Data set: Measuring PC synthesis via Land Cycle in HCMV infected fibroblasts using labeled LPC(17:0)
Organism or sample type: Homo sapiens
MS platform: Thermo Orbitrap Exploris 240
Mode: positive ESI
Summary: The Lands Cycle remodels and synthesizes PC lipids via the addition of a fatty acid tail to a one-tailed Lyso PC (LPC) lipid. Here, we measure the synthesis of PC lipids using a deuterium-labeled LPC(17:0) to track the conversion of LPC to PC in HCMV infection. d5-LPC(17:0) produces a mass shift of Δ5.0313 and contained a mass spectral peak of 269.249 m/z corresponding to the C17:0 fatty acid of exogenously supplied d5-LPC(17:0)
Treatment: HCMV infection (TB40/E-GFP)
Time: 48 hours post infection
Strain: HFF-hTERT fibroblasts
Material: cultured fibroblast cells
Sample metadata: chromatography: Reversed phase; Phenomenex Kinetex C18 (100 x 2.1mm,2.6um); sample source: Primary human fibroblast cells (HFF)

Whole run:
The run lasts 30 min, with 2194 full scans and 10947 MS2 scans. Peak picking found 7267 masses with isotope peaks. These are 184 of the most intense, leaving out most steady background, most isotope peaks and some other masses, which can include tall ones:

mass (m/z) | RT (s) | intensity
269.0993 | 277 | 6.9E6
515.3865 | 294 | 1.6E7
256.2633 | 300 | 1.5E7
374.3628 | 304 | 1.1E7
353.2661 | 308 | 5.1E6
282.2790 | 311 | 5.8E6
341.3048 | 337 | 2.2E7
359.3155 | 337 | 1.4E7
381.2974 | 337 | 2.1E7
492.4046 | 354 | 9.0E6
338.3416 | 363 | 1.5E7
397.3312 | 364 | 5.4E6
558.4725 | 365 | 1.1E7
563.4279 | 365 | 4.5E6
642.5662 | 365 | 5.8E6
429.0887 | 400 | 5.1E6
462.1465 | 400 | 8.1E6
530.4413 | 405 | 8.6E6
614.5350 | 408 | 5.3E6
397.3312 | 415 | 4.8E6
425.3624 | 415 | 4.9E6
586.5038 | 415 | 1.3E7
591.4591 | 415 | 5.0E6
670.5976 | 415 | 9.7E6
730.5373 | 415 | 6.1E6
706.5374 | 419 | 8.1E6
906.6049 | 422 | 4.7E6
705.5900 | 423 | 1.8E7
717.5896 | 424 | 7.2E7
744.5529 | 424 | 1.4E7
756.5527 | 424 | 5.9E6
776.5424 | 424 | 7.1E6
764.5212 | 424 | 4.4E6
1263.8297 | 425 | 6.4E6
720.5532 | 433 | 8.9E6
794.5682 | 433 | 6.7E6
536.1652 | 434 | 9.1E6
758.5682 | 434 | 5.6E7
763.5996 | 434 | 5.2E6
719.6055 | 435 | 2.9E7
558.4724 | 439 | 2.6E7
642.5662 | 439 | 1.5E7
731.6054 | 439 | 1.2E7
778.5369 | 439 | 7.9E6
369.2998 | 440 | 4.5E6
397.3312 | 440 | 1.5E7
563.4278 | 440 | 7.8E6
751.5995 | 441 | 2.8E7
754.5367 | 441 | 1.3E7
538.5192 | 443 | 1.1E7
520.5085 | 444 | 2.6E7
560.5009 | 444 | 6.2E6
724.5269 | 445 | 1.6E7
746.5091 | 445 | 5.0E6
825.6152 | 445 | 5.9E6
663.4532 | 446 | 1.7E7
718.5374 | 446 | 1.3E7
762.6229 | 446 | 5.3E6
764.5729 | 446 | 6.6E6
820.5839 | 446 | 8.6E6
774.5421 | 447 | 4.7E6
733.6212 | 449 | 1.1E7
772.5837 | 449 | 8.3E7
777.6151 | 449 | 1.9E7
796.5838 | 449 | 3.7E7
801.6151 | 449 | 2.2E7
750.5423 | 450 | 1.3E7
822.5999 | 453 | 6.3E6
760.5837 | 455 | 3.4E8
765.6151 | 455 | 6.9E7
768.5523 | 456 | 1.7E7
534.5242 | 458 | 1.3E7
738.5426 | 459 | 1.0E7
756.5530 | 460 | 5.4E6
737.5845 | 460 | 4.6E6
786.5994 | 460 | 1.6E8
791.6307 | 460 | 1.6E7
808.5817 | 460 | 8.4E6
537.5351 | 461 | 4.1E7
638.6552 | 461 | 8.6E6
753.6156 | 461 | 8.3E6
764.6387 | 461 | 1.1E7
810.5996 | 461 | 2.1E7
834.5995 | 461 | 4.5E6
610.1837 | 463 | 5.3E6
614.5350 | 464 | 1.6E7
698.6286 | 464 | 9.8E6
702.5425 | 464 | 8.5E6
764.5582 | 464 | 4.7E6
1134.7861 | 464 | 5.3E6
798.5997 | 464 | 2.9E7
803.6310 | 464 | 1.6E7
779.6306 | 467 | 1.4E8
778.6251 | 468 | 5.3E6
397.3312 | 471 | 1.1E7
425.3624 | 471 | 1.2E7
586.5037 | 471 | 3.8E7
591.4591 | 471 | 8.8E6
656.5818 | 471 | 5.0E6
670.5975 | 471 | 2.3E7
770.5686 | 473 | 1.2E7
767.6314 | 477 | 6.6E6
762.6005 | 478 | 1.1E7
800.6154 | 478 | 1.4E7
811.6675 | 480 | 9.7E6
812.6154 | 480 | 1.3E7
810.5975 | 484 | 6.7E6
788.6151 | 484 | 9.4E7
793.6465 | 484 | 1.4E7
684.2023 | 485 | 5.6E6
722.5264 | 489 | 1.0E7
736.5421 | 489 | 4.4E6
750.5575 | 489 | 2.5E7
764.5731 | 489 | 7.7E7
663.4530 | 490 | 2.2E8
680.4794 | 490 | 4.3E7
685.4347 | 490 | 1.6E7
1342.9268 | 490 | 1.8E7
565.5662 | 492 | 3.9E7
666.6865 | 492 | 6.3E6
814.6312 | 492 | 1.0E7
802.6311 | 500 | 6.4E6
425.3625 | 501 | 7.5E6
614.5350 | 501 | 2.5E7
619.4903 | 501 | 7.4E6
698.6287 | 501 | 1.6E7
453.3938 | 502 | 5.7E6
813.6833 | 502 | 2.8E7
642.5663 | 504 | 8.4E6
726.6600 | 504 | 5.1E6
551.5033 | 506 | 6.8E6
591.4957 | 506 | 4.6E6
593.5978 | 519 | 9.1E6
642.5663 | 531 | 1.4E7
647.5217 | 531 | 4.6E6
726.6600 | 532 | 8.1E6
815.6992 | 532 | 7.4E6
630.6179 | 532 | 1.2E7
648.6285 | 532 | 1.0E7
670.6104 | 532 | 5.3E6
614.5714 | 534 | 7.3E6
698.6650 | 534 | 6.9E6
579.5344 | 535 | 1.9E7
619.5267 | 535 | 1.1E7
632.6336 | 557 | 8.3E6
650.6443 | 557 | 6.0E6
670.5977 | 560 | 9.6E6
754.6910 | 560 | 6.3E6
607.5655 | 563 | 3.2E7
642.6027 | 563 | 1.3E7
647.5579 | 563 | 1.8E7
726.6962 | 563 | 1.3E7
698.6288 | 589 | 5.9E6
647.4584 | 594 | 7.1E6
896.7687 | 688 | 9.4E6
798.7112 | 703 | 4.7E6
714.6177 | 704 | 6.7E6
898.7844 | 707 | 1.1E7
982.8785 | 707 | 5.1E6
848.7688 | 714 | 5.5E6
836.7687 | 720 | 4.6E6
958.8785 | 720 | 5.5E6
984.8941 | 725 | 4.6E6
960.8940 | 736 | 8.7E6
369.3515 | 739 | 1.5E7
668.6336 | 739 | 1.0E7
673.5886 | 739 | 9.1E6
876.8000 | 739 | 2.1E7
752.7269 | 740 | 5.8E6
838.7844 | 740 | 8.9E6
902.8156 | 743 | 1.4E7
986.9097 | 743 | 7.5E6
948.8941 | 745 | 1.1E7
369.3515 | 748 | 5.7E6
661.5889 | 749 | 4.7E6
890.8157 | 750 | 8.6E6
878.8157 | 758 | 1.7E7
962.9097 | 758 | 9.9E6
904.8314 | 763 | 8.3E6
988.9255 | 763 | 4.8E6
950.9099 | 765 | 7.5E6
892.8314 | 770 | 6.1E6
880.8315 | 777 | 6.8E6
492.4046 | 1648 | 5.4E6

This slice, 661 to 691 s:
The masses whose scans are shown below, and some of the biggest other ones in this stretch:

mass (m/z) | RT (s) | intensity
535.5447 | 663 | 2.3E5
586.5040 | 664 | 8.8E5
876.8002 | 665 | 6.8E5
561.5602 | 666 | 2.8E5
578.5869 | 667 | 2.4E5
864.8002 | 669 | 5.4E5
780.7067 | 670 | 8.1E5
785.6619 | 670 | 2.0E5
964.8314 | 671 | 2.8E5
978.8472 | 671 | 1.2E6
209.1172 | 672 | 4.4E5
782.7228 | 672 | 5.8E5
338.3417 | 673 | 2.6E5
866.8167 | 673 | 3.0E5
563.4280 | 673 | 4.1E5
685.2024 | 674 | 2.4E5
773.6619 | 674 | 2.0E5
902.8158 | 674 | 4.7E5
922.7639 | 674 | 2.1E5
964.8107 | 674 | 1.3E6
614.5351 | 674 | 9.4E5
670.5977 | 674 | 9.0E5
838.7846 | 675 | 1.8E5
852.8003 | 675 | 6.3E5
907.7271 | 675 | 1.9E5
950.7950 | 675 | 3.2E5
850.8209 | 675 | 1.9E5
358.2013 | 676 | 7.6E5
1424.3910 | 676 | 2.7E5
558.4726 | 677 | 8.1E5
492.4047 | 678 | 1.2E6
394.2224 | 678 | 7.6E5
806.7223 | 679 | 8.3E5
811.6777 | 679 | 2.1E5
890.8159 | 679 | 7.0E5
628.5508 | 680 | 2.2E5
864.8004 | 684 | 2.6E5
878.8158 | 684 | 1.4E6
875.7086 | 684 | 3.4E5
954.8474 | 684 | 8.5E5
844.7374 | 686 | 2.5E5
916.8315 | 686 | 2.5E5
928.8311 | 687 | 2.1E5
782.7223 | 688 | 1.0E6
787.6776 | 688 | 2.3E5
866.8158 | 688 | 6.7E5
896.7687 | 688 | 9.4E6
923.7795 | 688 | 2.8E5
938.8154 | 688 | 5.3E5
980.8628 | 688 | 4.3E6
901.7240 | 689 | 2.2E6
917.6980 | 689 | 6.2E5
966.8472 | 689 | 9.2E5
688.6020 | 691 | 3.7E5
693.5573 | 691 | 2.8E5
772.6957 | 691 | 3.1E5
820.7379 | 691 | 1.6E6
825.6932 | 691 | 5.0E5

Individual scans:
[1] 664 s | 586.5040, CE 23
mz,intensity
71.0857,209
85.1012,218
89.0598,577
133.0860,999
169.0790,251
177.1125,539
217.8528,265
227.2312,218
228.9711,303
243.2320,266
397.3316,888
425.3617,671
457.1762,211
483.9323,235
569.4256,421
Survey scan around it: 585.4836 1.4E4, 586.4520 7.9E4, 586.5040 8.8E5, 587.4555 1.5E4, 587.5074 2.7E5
Ion formula probably C34H68NO6+.

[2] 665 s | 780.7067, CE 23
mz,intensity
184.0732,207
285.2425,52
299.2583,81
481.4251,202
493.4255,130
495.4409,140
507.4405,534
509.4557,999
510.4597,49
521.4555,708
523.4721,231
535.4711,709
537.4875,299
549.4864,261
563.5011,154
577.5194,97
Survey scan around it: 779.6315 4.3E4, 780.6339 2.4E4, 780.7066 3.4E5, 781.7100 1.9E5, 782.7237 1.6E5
Level 3: TG 45:1 | C48H90O6 | [M+NH4]+.

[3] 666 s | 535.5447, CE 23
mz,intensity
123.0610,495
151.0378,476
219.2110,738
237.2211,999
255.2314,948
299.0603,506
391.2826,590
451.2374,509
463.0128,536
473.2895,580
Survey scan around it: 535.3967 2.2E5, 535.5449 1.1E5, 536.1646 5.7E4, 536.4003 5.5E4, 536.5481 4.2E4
Ion formula probably C36H71O2+. The spectrum may be mixed.

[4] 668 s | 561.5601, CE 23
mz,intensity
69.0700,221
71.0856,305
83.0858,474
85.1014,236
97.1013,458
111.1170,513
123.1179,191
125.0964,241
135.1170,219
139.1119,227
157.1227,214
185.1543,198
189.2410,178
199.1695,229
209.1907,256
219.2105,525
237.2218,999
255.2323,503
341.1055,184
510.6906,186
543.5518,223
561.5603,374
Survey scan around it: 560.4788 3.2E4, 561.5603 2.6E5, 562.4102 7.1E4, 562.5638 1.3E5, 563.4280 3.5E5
Ion formula probably C38H73O2+. Likely class: Fatty Acyls.

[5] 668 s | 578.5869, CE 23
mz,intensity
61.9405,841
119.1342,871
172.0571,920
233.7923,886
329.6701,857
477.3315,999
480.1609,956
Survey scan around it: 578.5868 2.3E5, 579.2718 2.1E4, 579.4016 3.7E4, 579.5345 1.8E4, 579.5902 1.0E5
Ion formula probably C38H76NO2+. Another ion of the same compound would help confirm this. Much of the strong signal is not assigned to this ion.

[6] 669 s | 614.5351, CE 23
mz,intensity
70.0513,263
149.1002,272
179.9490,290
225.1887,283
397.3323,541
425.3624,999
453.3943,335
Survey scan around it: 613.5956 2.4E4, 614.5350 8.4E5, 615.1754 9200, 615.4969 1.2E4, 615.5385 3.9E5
Ion C36H72NO6+, likely [M+NH4]+ of C36H68O6; structure open. Likely class: Glycerolipids.

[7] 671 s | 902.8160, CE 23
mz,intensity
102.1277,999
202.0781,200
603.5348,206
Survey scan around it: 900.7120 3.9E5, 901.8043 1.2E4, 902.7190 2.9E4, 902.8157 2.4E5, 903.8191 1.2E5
The ion is C57H108NO6+.

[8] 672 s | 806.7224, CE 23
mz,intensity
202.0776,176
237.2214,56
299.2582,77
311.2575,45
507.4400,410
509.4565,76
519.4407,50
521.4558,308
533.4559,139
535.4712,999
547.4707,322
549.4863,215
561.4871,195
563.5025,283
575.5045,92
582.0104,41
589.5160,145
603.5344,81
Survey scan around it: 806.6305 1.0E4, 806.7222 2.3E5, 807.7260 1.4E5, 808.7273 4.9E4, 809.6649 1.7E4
Level 3: TG 47:2 | C50H92O6 | [M+NH4]+.

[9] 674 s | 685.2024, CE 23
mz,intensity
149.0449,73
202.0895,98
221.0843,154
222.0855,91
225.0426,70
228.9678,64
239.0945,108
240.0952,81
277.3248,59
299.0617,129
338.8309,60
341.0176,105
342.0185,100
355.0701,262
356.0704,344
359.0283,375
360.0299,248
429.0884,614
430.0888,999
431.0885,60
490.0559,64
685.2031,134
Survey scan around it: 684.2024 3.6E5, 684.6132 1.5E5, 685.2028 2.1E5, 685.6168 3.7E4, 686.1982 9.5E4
Reads as siloxane background ion. The spectrum may be mixed.

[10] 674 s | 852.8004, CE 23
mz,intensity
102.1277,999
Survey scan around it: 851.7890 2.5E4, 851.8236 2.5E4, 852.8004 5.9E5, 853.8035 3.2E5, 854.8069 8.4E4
Ion formula probably C53H106NO6+.

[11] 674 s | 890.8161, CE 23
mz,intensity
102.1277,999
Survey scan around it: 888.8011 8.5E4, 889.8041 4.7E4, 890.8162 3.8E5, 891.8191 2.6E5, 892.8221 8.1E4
Ion formula probably C56H108NO6+.

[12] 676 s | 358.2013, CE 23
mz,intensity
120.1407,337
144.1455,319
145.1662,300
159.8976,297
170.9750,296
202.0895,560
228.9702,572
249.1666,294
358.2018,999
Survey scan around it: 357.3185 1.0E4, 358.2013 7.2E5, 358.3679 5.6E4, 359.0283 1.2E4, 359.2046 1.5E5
Ion formula probably C21H28NO4+. This scan alone may not settle the call.

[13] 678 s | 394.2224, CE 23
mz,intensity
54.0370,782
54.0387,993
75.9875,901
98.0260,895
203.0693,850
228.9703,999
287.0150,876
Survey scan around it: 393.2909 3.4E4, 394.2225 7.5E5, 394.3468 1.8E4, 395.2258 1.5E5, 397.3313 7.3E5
Ion formula probably C21H32NO6+. This scan alone may not settle the call.

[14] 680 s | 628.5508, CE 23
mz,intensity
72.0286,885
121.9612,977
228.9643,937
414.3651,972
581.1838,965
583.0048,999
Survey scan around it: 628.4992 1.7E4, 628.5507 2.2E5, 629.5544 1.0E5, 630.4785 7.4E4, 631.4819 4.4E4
Ion formula probably C37H74NO6+. This scan alone may not settle the call. Much of the strong signal is not assigned to this ion.

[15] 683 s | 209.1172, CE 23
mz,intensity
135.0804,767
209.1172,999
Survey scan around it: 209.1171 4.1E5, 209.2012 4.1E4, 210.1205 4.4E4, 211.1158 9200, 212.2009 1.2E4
Ion C12H17O3+, likely [M+H]+ of C12H16O3; structure open.

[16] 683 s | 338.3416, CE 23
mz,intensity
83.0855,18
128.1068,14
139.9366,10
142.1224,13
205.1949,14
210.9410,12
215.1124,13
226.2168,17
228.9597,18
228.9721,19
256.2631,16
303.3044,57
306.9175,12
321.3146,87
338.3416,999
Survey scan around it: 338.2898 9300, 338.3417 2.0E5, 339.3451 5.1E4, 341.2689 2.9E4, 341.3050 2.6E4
Ion C22H44NO+, likely [M+H]+ of C22H43NO; structure open.

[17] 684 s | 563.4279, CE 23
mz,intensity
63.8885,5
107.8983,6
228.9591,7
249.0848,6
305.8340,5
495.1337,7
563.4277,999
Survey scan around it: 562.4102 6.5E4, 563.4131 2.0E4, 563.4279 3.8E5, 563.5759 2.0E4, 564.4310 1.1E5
Ion formula probably C32H60NaO6+. This scan alone may not settle the call.

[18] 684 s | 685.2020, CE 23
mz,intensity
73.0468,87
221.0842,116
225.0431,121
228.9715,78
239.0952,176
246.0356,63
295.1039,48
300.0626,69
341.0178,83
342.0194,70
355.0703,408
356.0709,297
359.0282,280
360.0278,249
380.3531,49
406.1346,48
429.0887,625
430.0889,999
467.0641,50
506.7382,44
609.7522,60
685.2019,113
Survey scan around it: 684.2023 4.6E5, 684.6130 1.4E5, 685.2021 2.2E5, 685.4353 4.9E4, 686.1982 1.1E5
Reads as siloxane background ion. The spectrum may be mixed.

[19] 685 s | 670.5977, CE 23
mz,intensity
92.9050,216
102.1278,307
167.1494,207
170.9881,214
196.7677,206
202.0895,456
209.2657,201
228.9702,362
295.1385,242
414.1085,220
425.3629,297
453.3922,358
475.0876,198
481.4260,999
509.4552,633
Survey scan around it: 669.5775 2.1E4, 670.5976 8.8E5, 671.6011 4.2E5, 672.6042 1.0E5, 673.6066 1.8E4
The ion is C40H80NO6+. This scan alone may not settle the call.

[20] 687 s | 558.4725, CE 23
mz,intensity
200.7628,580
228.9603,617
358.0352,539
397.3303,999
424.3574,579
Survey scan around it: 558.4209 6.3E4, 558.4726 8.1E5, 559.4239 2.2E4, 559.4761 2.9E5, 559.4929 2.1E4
Ion formula probably C32H64NO6+.

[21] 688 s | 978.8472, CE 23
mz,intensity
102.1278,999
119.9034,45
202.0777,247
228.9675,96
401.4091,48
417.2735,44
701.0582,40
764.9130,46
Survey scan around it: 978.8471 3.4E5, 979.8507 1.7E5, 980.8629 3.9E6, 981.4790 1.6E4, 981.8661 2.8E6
Ion formula probably C63H112NO6+.

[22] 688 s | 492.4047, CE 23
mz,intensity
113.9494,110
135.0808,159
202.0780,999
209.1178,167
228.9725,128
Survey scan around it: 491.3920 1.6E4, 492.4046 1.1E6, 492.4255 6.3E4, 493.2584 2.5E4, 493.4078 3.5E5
Ion formula probably C30H54NO4+. This scan alone may not settle the call.

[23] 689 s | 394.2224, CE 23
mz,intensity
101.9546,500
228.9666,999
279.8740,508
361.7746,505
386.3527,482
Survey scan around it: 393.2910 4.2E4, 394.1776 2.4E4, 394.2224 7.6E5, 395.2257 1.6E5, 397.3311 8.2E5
Ion formula probably C21H32NO6+. This scan alone may not settle the call.

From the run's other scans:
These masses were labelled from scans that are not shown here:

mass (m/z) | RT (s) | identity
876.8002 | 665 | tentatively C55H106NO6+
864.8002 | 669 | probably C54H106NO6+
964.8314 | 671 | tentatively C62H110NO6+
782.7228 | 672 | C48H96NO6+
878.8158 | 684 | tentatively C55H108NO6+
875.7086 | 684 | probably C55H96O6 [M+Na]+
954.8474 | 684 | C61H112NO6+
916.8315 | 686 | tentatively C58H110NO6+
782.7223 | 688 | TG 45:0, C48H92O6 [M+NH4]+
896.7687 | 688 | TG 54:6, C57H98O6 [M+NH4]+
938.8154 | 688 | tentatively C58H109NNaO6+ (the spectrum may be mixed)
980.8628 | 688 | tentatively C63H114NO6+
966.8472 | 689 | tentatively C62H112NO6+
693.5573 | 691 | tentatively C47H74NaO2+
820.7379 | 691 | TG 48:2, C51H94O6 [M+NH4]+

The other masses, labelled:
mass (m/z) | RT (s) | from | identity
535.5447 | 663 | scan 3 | tentatively C36H71O2+ (the spectrum may be mixed)
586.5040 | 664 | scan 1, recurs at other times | tentatively C34H68NO6+ (perhaps background, or a peak's tail)
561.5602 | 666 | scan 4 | tentatively C38H73O2+
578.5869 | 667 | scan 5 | tentatively C38H76NO2+ (the spectrum may be mixed)
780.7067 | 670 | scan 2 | TG 45:1, C48H90O6 [M+NH4]+
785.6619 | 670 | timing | probably [M+Na]+ of the molecule that gives 780.7067 (TG 45:1)
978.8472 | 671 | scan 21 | tentatively C63H112NO6+
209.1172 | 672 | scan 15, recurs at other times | probably C12H16O3 [M+H]+ (perhaps background, or a peak's tail)
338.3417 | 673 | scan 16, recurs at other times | probably C22H43NO [M+H]+ (perhaps background, or a peak's tail)
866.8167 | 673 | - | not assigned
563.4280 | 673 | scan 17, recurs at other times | tentatively C32H60NaO6+ (perhaps background, or a peak's tail)
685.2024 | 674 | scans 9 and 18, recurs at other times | probably a siloxane background ion (perhaps background, or a peak's tail)
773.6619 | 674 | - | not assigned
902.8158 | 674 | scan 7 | C57H108NO6+
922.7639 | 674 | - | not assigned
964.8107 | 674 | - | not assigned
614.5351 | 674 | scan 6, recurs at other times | probably C36H68O6 [M+NH4]+ (perhaps background, or a peak's tail)
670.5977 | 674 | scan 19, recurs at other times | probably C40H80NO6+ (perhaps background, or a peak's tail)
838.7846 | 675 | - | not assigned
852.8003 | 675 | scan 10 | tentatively C53H106NO6+
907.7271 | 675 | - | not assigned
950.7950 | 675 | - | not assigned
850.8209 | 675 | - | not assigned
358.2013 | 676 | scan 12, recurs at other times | tentatively C21H28NO4+ (perhaps background, or a peak's tail)
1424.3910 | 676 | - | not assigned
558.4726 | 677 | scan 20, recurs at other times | tentatively C32H64NO6+ (perhaps background, or a peak's tail)
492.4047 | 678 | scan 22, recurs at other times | tentatively C30H54NO4+ (perhaps background, or a peak's tail)
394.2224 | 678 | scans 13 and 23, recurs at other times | tentatively C21H32NO6+ (perhaps background, or a peak's tail)
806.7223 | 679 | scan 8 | TG 47:2, C50H92O6 [M+NH4]+
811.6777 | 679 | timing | probably [M+Na]+ of the molecule that gives 806.7223 (TG 47:2)
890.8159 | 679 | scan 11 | tentatively C56H108NO6+
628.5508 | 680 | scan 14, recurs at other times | tentatively C37H74NO6+ (the spectrum may be mixed) (perhaps background, or a peak's tail)
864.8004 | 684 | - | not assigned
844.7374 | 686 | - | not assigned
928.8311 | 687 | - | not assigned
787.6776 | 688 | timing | probably [M+Na]+ of the molecule that gives 782.7223 (TG 45:0)
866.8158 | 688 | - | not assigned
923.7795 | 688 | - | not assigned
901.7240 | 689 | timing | probably [M+Na]+ of the molecule that gives 896.7687 (TG 54:6)
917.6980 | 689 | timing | probably [M+K]+ of the molecule that gives 896.7687 (TG 54:6)
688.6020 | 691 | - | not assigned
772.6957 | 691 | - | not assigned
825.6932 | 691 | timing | probably [M+Na]+ of the molecule that gives 820.7379 (TG 48:2)

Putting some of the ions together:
- At 670 s, 2 masses probably come from one molecule, TG 45:1 (C48H90O6): 780.7067 [M+NH4]+ and 785.6619 [M+Na]+.
- At 679 s, 2 masses probably come from one molecule, TG 47:2 (C50H92O6): 806.7223 [M+NH4]+ and 811.6777 [M+Na]+.
- At 688 s, 3 masses probably come from one molecule, TG 54:6 (C57H98O6): 896.7687 [M+NH4]+, 901.7240 [M+Na]+ and 917.6980 [M+K]+.
- At 688 s, 2 masses probably come from one molecule, TG 45:0 (C48H92O6): 782.7223 [M+NH4]+ and 787.6776 [M+Na]+.
- At 691 s, 2 masses probably come from one molecule, TG 48:2 (C51H94O6): 820.7379 [M+NH4]+ and 825.6932 [M+Na]+.